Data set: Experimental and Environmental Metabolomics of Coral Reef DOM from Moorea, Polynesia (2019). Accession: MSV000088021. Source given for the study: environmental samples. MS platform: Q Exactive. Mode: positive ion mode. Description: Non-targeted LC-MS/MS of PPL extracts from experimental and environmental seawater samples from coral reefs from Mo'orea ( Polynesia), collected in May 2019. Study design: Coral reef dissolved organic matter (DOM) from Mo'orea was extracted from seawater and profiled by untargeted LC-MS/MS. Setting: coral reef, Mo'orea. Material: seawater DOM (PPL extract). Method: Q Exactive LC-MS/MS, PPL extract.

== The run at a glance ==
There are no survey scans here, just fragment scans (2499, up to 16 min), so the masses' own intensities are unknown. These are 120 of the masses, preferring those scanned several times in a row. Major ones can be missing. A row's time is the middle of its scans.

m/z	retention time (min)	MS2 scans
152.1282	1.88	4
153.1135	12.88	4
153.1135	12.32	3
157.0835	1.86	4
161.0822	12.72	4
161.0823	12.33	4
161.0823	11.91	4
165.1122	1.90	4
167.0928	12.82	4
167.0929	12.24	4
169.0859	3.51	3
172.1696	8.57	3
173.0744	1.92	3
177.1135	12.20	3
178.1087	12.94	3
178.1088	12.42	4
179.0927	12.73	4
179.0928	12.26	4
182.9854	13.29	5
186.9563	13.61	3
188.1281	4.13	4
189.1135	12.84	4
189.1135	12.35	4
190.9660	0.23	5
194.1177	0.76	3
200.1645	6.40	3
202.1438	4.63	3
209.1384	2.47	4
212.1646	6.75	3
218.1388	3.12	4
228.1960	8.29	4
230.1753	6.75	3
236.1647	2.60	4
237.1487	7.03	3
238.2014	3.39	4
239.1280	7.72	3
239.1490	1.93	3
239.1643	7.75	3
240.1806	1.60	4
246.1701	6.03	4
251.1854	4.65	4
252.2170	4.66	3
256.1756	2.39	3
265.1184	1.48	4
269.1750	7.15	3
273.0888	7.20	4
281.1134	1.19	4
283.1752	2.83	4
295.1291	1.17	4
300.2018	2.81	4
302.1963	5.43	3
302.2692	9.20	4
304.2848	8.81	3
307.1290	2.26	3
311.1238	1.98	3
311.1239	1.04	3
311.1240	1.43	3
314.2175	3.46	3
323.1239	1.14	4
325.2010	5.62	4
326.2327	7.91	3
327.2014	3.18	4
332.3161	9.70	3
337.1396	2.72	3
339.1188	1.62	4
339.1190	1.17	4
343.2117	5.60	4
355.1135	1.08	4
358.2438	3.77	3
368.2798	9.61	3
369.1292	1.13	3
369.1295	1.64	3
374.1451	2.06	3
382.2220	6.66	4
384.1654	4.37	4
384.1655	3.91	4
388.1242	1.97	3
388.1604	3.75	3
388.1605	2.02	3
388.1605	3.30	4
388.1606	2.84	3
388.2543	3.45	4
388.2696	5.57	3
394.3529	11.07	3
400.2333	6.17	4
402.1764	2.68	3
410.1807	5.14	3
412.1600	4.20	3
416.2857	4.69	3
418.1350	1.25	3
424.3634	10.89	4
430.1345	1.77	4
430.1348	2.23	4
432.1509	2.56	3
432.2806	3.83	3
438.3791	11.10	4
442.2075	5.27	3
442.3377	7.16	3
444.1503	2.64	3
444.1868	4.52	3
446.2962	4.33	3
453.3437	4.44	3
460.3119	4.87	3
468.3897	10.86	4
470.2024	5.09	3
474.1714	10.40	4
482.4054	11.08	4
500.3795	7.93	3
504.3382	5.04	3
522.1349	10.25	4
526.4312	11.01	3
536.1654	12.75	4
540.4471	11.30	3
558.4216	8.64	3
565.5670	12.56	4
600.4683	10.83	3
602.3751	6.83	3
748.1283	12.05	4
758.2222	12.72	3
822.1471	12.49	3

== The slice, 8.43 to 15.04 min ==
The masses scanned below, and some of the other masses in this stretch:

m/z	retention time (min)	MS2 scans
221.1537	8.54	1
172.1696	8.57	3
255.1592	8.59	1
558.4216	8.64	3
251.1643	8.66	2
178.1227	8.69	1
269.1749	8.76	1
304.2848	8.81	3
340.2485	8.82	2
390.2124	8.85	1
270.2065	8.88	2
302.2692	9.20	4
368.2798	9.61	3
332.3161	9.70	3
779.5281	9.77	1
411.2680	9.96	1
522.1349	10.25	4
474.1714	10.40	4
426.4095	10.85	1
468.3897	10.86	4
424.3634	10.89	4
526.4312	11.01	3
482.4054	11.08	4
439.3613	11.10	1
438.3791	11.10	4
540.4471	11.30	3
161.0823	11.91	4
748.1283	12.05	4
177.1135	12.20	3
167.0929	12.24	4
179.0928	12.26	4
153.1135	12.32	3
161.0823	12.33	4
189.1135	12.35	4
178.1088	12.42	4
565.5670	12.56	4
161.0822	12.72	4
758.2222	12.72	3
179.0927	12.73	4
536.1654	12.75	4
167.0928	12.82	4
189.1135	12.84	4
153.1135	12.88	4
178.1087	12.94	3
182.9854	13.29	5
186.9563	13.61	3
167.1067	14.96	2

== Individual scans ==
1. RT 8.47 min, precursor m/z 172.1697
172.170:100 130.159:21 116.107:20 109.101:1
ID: Ion C10H22NO+, likely [M+H]+ of C10H21NO; structure open. Likely class: Carboxylic acids and derivatives.
Peaks: 109.101: C8H13+; 116.107: C6H14NO+ (loss of C4H8); 130.159: C8H20N+ (loss of C2H2O); 172.170: C10H22NO+ (precursor)
Candidates for C10H21NO [M+H]+, with the chance of each: N,N-Dibutylacetamide, CCCCN(CCCC)C(C)=O (17%); other (83%)

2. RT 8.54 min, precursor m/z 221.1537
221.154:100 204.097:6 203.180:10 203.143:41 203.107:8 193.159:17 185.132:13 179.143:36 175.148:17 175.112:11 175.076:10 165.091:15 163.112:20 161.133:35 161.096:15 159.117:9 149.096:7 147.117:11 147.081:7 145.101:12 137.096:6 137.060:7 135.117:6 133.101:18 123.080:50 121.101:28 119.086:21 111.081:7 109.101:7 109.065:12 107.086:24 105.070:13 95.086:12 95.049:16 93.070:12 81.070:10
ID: Composition C14H21O2+; not identified further.
Peaks: 81.070: C6H9+; 93.070: C7H9+; 95.049: C6H7O+; 95.086: C7H11+; 105.070: C8H9+; 107.086: C8H11+; 109.065: C7H9O+; 109.101: C8H13+; 111.081: C7H11O+; 119.086: C9H11+; 121.101: C9H13+; 123.080: C8H11O+ (loss of C6H10O); 133.101: C10H13+ (loss of C4H8O2); 135.117: C10H15+ (loss of C4H6O2); 137.060: C8H9O2+ (loss of C6H12); 137.096: C9H13O+ (loss of C5H8O); 145.101: C11H13+ (loss of C3H8O2); 147.081: C10H11O+ (loss of C4H10O); 147.117: C11H15+ (loss of C3H6O2); 149.096: C10H13O+ (loss of C4H8O); 159.117: C12H15+ (loss of C2H6O2); 161.096: C11H13O+ (loss of C3H8O); 161.133: C12H17+ (loss of C2H4O2); 163.112: C11H15O+ (loss of C3H6O); 165.091: C10H13O2+ (loss of C4H8); 175.112: C12H15O+ (loss of C2H6O); 175.148: C13H19+ (loss of CH2O2); 179.143: C12H19O+ (loss of C2H2O); 185.132: C14H17+ (loss of 2 H2O); 193.159: C13H21O+ (loss of CO); 203.143: C14H19O+ (loss of H2O); 221.154: C14H21O2+ (precursor)

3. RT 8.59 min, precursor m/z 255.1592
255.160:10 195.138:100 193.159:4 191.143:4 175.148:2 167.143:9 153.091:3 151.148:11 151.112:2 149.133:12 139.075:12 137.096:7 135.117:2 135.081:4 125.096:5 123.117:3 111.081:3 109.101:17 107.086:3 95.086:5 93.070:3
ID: Composition C14H23O4+; not identified further.
Peaks: 95.086: C7H11+; 109.101: C8H13+; 125.096: C8H13O+; 137.096: C9H13O+; 139.075: C8H11O2+; 149.133: C11H17+; 151.148: C11H19+; 167.143: C11H19O+ (loss of C3H4O3); 191.143: C13H19O+ (loss of CH2O2 + H2O); 195.138: C12H19O2+ (loss of C2H4O2); 255.160: C14H23O4+ (precursor)

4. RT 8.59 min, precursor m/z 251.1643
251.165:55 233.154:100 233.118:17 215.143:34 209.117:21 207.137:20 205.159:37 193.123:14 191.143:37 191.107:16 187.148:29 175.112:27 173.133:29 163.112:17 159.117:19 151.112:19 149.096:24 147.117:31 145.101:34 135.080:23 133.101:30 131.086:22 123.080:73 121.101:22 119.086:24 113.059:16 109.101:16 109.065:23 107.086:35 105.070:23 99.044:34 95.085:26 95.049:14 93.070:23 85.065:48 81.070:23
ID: Ion C15H23O3+, likely [M+H]+ of C15H22O3; structure open.
Peaks: 81.070: C6H9+; 85.065: C5H9O+; 93.070: C7H9+; 95.049: C6H7O+; 95.085: C7H11+; 99.044: C5H7O2+; 105.070: C8H9+; 107.086: C8H11+; 109.065: C7H9O+; 109.101: C8H13+; 113.059: C6H9O2+; 119.086: C9H11+; 121.101: C9H13+; 123.080: C8H11O+; 131.086: C10H11+; 133.101: C10H13+; 135.080: C9H11O+; 145.101: C11H13+; 147.117: C11H15+; 149.096: C10H13O+; 151.112: C10H15O+; 159.117: C12H15+ (loss of C3H8O3); 163.112: C11H15O+ (loss of C4H8O2); 173.133: C13H17+ (loss of C2H6O3); 175.112: C12H15O+ (loss of C3H8O2); 187.148: C14H19+ (loss of CH2O2 + H2O); 191.107: C12H15O2+ (loss of C3H8O); 191.143: C13H19O+ (loss of C2H4O2); 193.123: C12H17O2+ (loss of C3H6O); 205.159: C14H21O+ (loss of CH2O2); 207.137: C13H19O2+ (loss of C2H4O); 209.117: C12H17O3+ (loss of C3H6); 215.143: C15H19O+ (loss of 2 H2O); 233.154: C15H21O2+ (loss of H2O); 251.165: C15H23O3+ (precursor)

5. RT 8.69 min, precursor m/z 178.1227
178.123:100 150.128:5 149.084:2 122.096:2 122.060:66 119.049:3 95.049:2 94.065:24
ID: Ion C11H16NO+, likely [M+H]+ of C11H15NO; structure open. Likely class: Benzene and substituted derivatives.
Peaks: 94.065: C6H8N+ (loss of C5H8O); 119.049: C8H7O+ (loss of C3H9N); 122.060: C7H8NO+ (loss of C4H8); 150.128: C10H16N+ (loss of CO); 178.123: C11H16NO+ (precursor)

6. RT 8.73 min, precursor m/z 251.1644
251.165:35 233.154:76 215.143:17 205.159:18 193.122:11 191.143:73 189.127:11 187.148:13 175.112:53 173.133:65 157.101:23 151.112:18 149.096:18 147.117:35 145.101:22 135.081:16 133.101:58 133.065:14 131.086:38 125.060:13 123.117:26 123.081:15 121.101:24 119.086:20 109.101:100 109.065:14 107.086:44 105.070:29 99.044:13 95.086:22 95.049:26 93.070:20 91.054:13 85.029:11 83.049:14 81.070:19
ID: Ion C15H23O3+, likely [M+H]+ of C15H22O3; structure open.
Peaks: 81.070: C6H9+; 83.049: C5H7O+; 85.029: C4H5O2+; 91.054: C7H7+; 93.070: C7H9+; 95.049: C6H7O+; 95.086: C7H11+; 99.044: C5H7O2+; 105.070: C8H9+; 107.086: C8H11+; 109.065: C7H9O+; 109.101: C8H13+; 119.086: C9H11+; 121.101: C9H13+; 123.081: C8H11O+; 123.117: C9H15+; 125.060: C7H9O2+; 131.086: C10H11+; 133.065: C9H9O+; 133.101: C10H13+; 135.081: C9H11O+; 145.101: C11H13+; 147.117: C11H15+; 149.096: C10H13O+; 151.112: C10H15O+; 157.101: C12H13+; 173.133: C13H17+ (loss of C2H6O3); 175.112: C12H15O+ (loss of C3H8O2); 187.148: C14H19+ (loss of CH2O2 + H2O); 189.127: C13H17O+ (loss of C2H6O2); 191.143: C13H19O+ (loss of C2H4O2); 193.122: C12H17O2+ (loss of C3H6O); 205.159: C14H21O+ (loss of CH2O2); 215.143: C15H19O+ (loss of 2 H2O); 233.154: C15H21O2+ (loss of H2O); 251.165: C15H23O3+ (precursor)

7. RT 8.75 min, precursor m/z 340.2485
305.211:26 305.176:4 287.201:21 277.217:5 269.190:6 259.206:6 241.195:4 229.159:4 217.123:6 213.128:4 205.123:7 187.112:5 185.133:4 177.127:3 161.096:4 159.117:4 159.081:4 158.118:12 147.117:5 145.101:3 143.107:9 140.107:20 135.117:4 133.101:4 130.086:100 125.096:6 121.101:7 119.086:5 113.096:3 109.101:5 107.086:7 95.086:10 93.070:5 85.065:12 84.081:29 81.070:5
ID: Composition C19H34NO4+; not identified further.
Peaks: 81.070: C6H9+; 85.065: C5H9O+; 93.070: C7H9+; 95.086: C7H11+; 107.086: C8H11+; 109.101: C8H13+; 119.086: C9H11+; 121.101: C9H13+; 125.096: C8H13O+; 133.101: C10H13+; 143.107: C8H15O2+; 147.117: C11H15+; 158.118: C8H16NO2+; 159.081: C11H11O+; 161.096: C11H13O+; 187.112: C13H15O+; 229.159: C16H21O+; 259.206: C18H27O+; 269.190: C19H25O+; 277.217: C18H29O2+ (loss of CH5NO2); 287.201: C19H27O2+ (loss of 2 H2O + NH3); 305.211: C19H29O3+ (loss of H2O + NH3)

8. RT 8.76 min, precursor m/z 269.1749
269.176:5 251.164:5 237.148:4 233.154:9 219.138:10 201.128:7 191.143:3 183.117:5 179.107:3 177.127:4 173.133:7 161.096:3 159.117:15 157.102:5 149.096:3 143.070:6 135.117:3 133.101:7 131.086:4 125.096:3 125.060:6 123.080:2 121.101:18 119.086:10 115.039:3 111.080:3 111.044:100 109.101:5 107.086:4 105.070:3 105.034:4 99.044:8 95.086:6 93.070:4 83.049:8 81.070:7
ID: Ion C15H25O4+, likely [M+H]+ of C15H24O4; structure open.
Peaks: 81.070: C6H9+; 83.049: C5H7O+; 95.086: C7H11+; 99.044: C5H7O2+; 107.086: C8H11+; 109.101: C8H13+; 111.044: C6H7O2+; 119.086: C9H11+; 121.101: C9H13+; 125.060: C7H9O2+; 133.101: C10H13+; 143.070: C7H11O3+; 157.102: C12H13+; 159.117: C12H15+; 173.133: C13H17+; 183.117: C14H15+; 201.128: C14H17O+; 219.138: C14H19O2+; 233.154: C15H21O2+ (loss of 2 H2O); 237.148: C14H21O3+ (loss of CH4O); 251.164: C15H23O3+ (loss of H2O); 269.176: C15H25O4+ (precursor)

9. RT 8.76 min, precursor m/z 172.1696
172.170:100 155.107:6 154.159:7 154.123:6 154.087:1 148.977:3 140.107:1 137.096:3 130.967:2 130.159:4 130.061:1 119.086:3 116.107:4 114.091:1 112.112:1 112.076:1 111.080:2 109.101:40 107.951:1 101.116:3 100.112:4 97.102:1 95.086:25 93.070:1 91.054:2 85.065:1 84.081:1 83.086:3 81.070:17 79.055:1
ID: Ion C10H22NO+, likely [M+H]+ of C10H21NO; structure open.
Peaks: 81.070: C6H9+; 83.086: C6H11+ (loss of C4H11NO); 95.086: C7H11+; 100.112: C6H14N+ (loss of C4H8O); 109.101: C8H13+; 116.107: C6H14NO+ (loss of C4H8); 130.159: C8H20N+ (loss of C2H2O); 154.159: C10H20N+ (loss of H2O); 172.170: C10H22NO+ (precursor)

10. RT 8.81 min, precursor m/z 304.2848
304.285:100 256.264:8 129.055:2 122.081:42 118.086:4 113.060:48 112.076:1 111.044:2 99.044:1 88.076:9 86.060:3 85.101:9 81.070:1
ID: Ion formula probably C17H38NO3+.
Peaks: 85.101: C6H13+; 86.060: C4H8NO+; 88.076: C4H10NO+; 113.060: C6H9O2+; 118.086: C5H12NO2+; 122.081: C4H12NO3+; 256.264: C16H34NO+ (loss of CH4O2); 304.285: C17H38NO3+ (precursor)

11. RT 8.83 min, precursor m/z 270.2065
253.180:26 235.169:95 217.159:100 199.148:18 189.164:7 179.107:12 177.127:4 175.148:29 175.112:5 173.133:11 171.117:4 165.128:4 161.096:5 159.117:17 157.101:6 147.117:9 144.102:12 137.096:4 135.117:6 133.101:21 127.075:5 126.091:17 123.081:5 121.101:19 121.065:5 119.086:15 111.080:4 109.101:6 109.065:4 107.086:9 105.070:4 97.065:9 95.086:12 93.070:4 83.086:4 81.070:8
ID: Composition C15H28NO3+; not identified further.
Peaks: 81.070: C6H9+; 83.086: C6H11+; 93.070: C7H9+; 95.086: C7H11+; 97.065: C6H9O+; 107.086: C8H11+; 109.065: C7H9O+; 109.101: C8H13+; 119.086: C9H11+; 121.065: C8H9O+; 121.101: C9H13+; 123.081: C8H11O+; 127.075: C7H11O2+; 133.101: C10H13+; 135.117: C10H15+; 147.117: C11H15+; 157.101: C12H13+; 159.117: C12H15+; 165.128: C11H17O+; 171.117: C13H15+; 173.133: C13H17+; 175.112: C12H15O+; 175.148: C13H19+; 189.164: C14H21+; 199.148: C15H19+; 217.159: C15H21O+ (loss of 2 H2O + NH3); 235.169: C15H23O2+ (loss of H2O + NH3); 253.180: C15H25O3+ (loss of NH3)

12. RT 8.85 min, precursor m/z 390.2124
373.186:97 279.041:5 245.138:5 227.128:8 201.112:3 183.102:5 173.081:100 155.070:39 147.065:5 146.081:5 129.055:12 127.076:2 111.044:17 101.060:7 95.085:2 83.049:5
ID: Ion C18H32NO8+, likely [M+NH4]+ of C18H28O8; structure open. Likely class: Carboxylic acids and derivatives.
Peaks: 83.049: C5H7O+; 101.060: C5H9O2+; 111.044: C6H7O2+; 129.055: C6H9O3+; 147.065: C6H11O4+; 155.070: C8H11O3+; 173.081: C8H13O4+; 183.102: C10H15O3+; 227.128: C12H19O4+; 245.138: C12H21O5+; 373.186: C18H29O8+ (loss of NH3)
Candidates for C18H28O8 [M+NH4]+, with the chance of each: O=C1CCCCC(=O)OCCOC(=O)CCCCC(=O)OCCCCO1 (in silico) (11%); other (89%)

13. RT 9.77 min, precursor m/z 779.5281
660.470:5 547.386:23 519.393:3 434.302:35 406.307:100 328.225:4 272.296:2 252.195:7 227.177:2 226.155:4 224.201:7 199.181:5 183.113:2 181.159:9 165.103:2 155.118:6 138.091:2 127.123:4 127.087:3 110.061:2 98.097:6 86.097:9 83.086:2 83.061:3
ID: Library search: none. Formula: undetermined. Fragments with one fitting formula: 155.118 C8H15N2O+, 98.097 C6H12N+, 86.097 C5H12N+.

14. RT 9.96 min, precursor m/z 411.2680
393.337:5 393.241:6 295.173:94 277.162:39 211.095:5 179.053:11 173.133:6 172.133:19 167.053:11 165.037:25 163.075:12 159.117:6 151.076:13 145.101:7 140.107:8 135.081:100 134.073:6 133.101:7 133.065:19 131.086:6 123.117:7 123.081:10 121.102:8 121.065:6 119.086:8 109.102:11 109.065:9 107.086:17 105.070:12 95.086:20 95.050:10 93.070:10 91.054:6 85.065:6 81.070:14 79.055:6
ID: Ion formula probably C22H39N2O3S+.
Peaks: 79.055: C6H7+; 81.070: C6H9+; 85.065: C5H9O+; 91.054: C7H7+; 93.070: C7H9+; 95.050: C6H7O+; 95.086: C7H11+; 105.070: C8H9+; 107.086: C8H11+; 109.065: C7H9O+; 109.102: C8H13+; 119.086: C9H11+; 121.065: C8H9O+; 121.102: C9H13+; 123.081: C8H11O+; 123.117: C9H15+; 131.086: C10H11+; 133.065: C9H9O+; 133.101: C10H13+; 135.081: C9H11O+; 140.107: C8H14NO+; 145.101: C11H13+; 151.076: C9H11O2+; 159.117: C12H15+; 163.075: C10H11O2+; 165.037: C9H9OS+; 167.053: C9H11OS+; 172.133: C9H18NO2+; 173.133: C13H17+; 179.053: C10H11OS+; 277.162: C17H25OS+; 295.173: C17H27O2S+

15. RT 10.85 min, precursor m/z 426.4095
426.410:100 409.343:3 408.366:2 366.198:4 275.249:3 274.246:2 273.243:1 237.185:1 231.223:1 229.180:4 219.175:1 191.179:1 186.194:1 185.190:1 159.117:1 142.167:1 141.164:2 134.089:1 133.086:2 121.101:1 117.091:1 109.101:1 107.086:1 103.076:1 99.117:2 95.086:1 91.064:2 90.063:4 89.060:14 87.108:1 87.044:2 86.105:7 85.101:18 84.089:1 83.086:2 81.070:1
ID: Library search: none. Formula: undetermined. Fragments with one fitting formula: 159.117 C12H15+, 141.164 C10H21+, 133.086 C6H13O3+, 121.101 C9H13+, 117.091 C6H13O2+, 109.101 C8H13+, 107.086 C8H11+, 103.076 C5H11O2+, 99.117 C7H15+, 95.086 C7H11+, 89.060 C4H9O2+, 87.044 C4H7O2+, 85.101 C6H13+, 83.086 C6H11+, 81.070 C6H9+.

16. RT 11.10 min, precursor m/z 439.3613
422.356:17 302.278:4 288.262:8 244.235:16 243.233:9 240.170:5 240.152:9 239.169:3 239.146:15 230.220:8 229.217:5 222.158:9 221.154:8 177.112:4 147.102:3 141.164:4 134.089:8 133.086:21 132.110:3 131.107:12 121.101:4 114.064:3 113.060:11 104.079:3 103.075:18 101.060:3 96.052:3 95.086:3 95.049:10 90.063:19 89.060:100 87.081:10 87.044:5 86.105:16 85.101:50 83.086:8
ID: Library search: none. Formula: undetermined. Fragments with one fitting formula: 133.086 C6H13O3+, 131.107 C7H15O2+, 113.060 C6H9O2+, 103.075 C5H11O2+, 95.049 C6H7O+, 89.060 C4H9O2+, 87.081 C5H11O+, 87.044 C4H7O2+, 85.101 C6H13+, 83.086 C6H11+.

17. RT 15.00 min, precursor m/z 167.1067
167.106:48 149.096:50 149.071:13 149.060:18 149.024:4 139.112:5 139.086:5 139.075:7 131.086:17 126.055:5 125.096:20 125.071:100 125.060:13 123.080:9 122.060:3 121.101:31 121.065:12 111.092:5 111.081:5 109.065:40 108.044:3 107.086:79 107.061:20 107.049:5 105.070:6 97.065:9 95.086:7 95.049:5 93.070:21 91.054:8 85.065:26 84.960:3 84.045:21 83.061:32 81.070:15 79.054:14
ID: Ion C10H15O2+, likely [M+H]+ of C10H14O2; structure open.
Peaks: 79.054: C6H7+ (loss of C4H8O2); 81.070: C6H9+ (loss of C4H6O2); 85.065: C5H9O+ (loss of C5H6O); 91.054: C7H7+ (loss of C3H8O2); 93.070: C7H9+ (loss of C3H6O2); 95.049: C6H7O+ (loss of C4H8O); 95.086: C7H11+ (loss of C3H4O2); 97.065: C6H9O+ (loss of C4H6O); 105.070: C8H9+ (loss of C2H6O2); 107.049: C7H7O+ (loss of C3H8O); 107.086: C8H11+ (loss of C2H4O2); 109.065: C7H9O+ (loss of C3H6O); 111.081: C7H11O+ (loss of C3H4O); 121.065: C8H9O+ (loss of C2H6O); 121.101: C9H13+ (loss of CH2O2); 123.080: C8H11O+ (loss of C2H4O); 125.060: C7H9O2+ (loss of C3H6); 125.096: C8H13O+ (loss of C2H2O); 131.086: C10H11+ (loss of 2 H2O); 139.075: C8H11O2+ (loss of C2H4); 139.112: C9H15O+ (loss of CO); 149.096: C10H13O+ (loss of H2O); 167.106: C10H15O2+ (precursor)

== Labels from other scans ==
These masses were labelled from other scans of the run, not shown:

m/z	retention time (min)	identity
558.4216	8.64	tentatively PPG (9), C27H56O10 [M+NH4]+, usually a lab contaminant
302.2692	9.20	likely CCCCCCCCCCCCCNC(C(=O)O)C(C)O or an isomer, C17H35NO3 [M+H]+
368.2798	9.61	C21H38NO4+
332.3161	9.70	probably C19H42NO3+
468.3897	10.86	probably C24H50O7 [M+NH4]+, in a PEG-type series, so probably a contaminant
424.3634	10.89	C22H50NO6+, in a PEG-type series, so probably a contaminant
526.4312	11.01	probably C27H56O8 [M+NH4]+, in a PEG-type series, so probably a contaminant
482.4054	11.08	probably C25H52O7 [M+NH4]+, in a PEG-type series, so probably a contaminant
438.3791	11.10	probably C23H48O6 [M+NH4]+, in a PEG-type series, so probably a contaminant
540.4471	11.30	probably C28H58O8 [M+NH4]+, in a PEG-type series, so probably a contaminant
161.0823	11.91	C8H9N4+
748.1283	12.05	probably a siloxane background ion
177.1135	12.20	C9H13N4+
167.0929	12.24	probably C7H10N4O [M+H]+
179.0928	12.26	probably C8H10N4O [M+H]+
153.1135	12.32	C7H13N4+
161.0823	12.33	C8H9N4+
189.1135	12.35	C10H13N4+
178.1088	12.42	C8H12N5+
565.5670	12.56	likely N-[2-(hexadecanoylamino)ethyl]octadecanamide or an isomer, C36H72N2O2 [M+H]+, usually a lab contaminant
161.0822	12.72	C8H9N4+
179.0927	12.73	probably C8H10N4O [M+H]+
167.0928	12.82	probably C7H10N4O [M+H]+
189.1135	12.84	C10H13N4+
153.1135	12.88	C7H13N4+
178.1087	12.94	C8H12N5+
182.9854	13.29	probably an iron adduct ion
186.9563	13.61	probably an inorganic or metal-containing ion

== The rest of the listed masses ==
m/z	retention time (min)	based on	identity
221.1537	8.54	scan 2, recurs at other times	C14H21O2+ (perhaps background, or a peak's tail)
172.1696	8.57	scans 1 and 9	probably C10H21NO [M+H]+
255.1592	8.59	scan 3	C14H23O4+
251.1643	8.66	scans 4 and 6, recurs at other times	probably C15H22O3 [M+H]+ (perhaps background, or a peak's tail)
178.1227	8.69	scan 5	probably C11H15NO [M+H]+
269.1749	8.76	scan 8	probably C15H24O4 [M+H]+
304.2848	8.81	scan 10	tentatively C17H38NO3+
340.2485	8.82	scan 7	C19H34NO4+
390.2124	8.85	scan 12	probably C18H28O8 [M+NH4]+
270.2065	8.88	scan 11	C15H28NO3+
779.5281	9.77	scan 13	unknown
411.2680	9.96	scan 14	tentatively C22H39N2O3S+
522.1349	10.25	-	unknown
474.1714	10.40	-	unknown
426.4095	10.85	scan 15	unknown
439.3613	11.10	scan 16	unknown
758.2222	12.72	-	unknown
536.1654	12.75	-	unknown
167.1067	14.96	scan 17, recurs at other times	probably C10H14O2 [M+H]+ (perhaps background, or a peak's tail)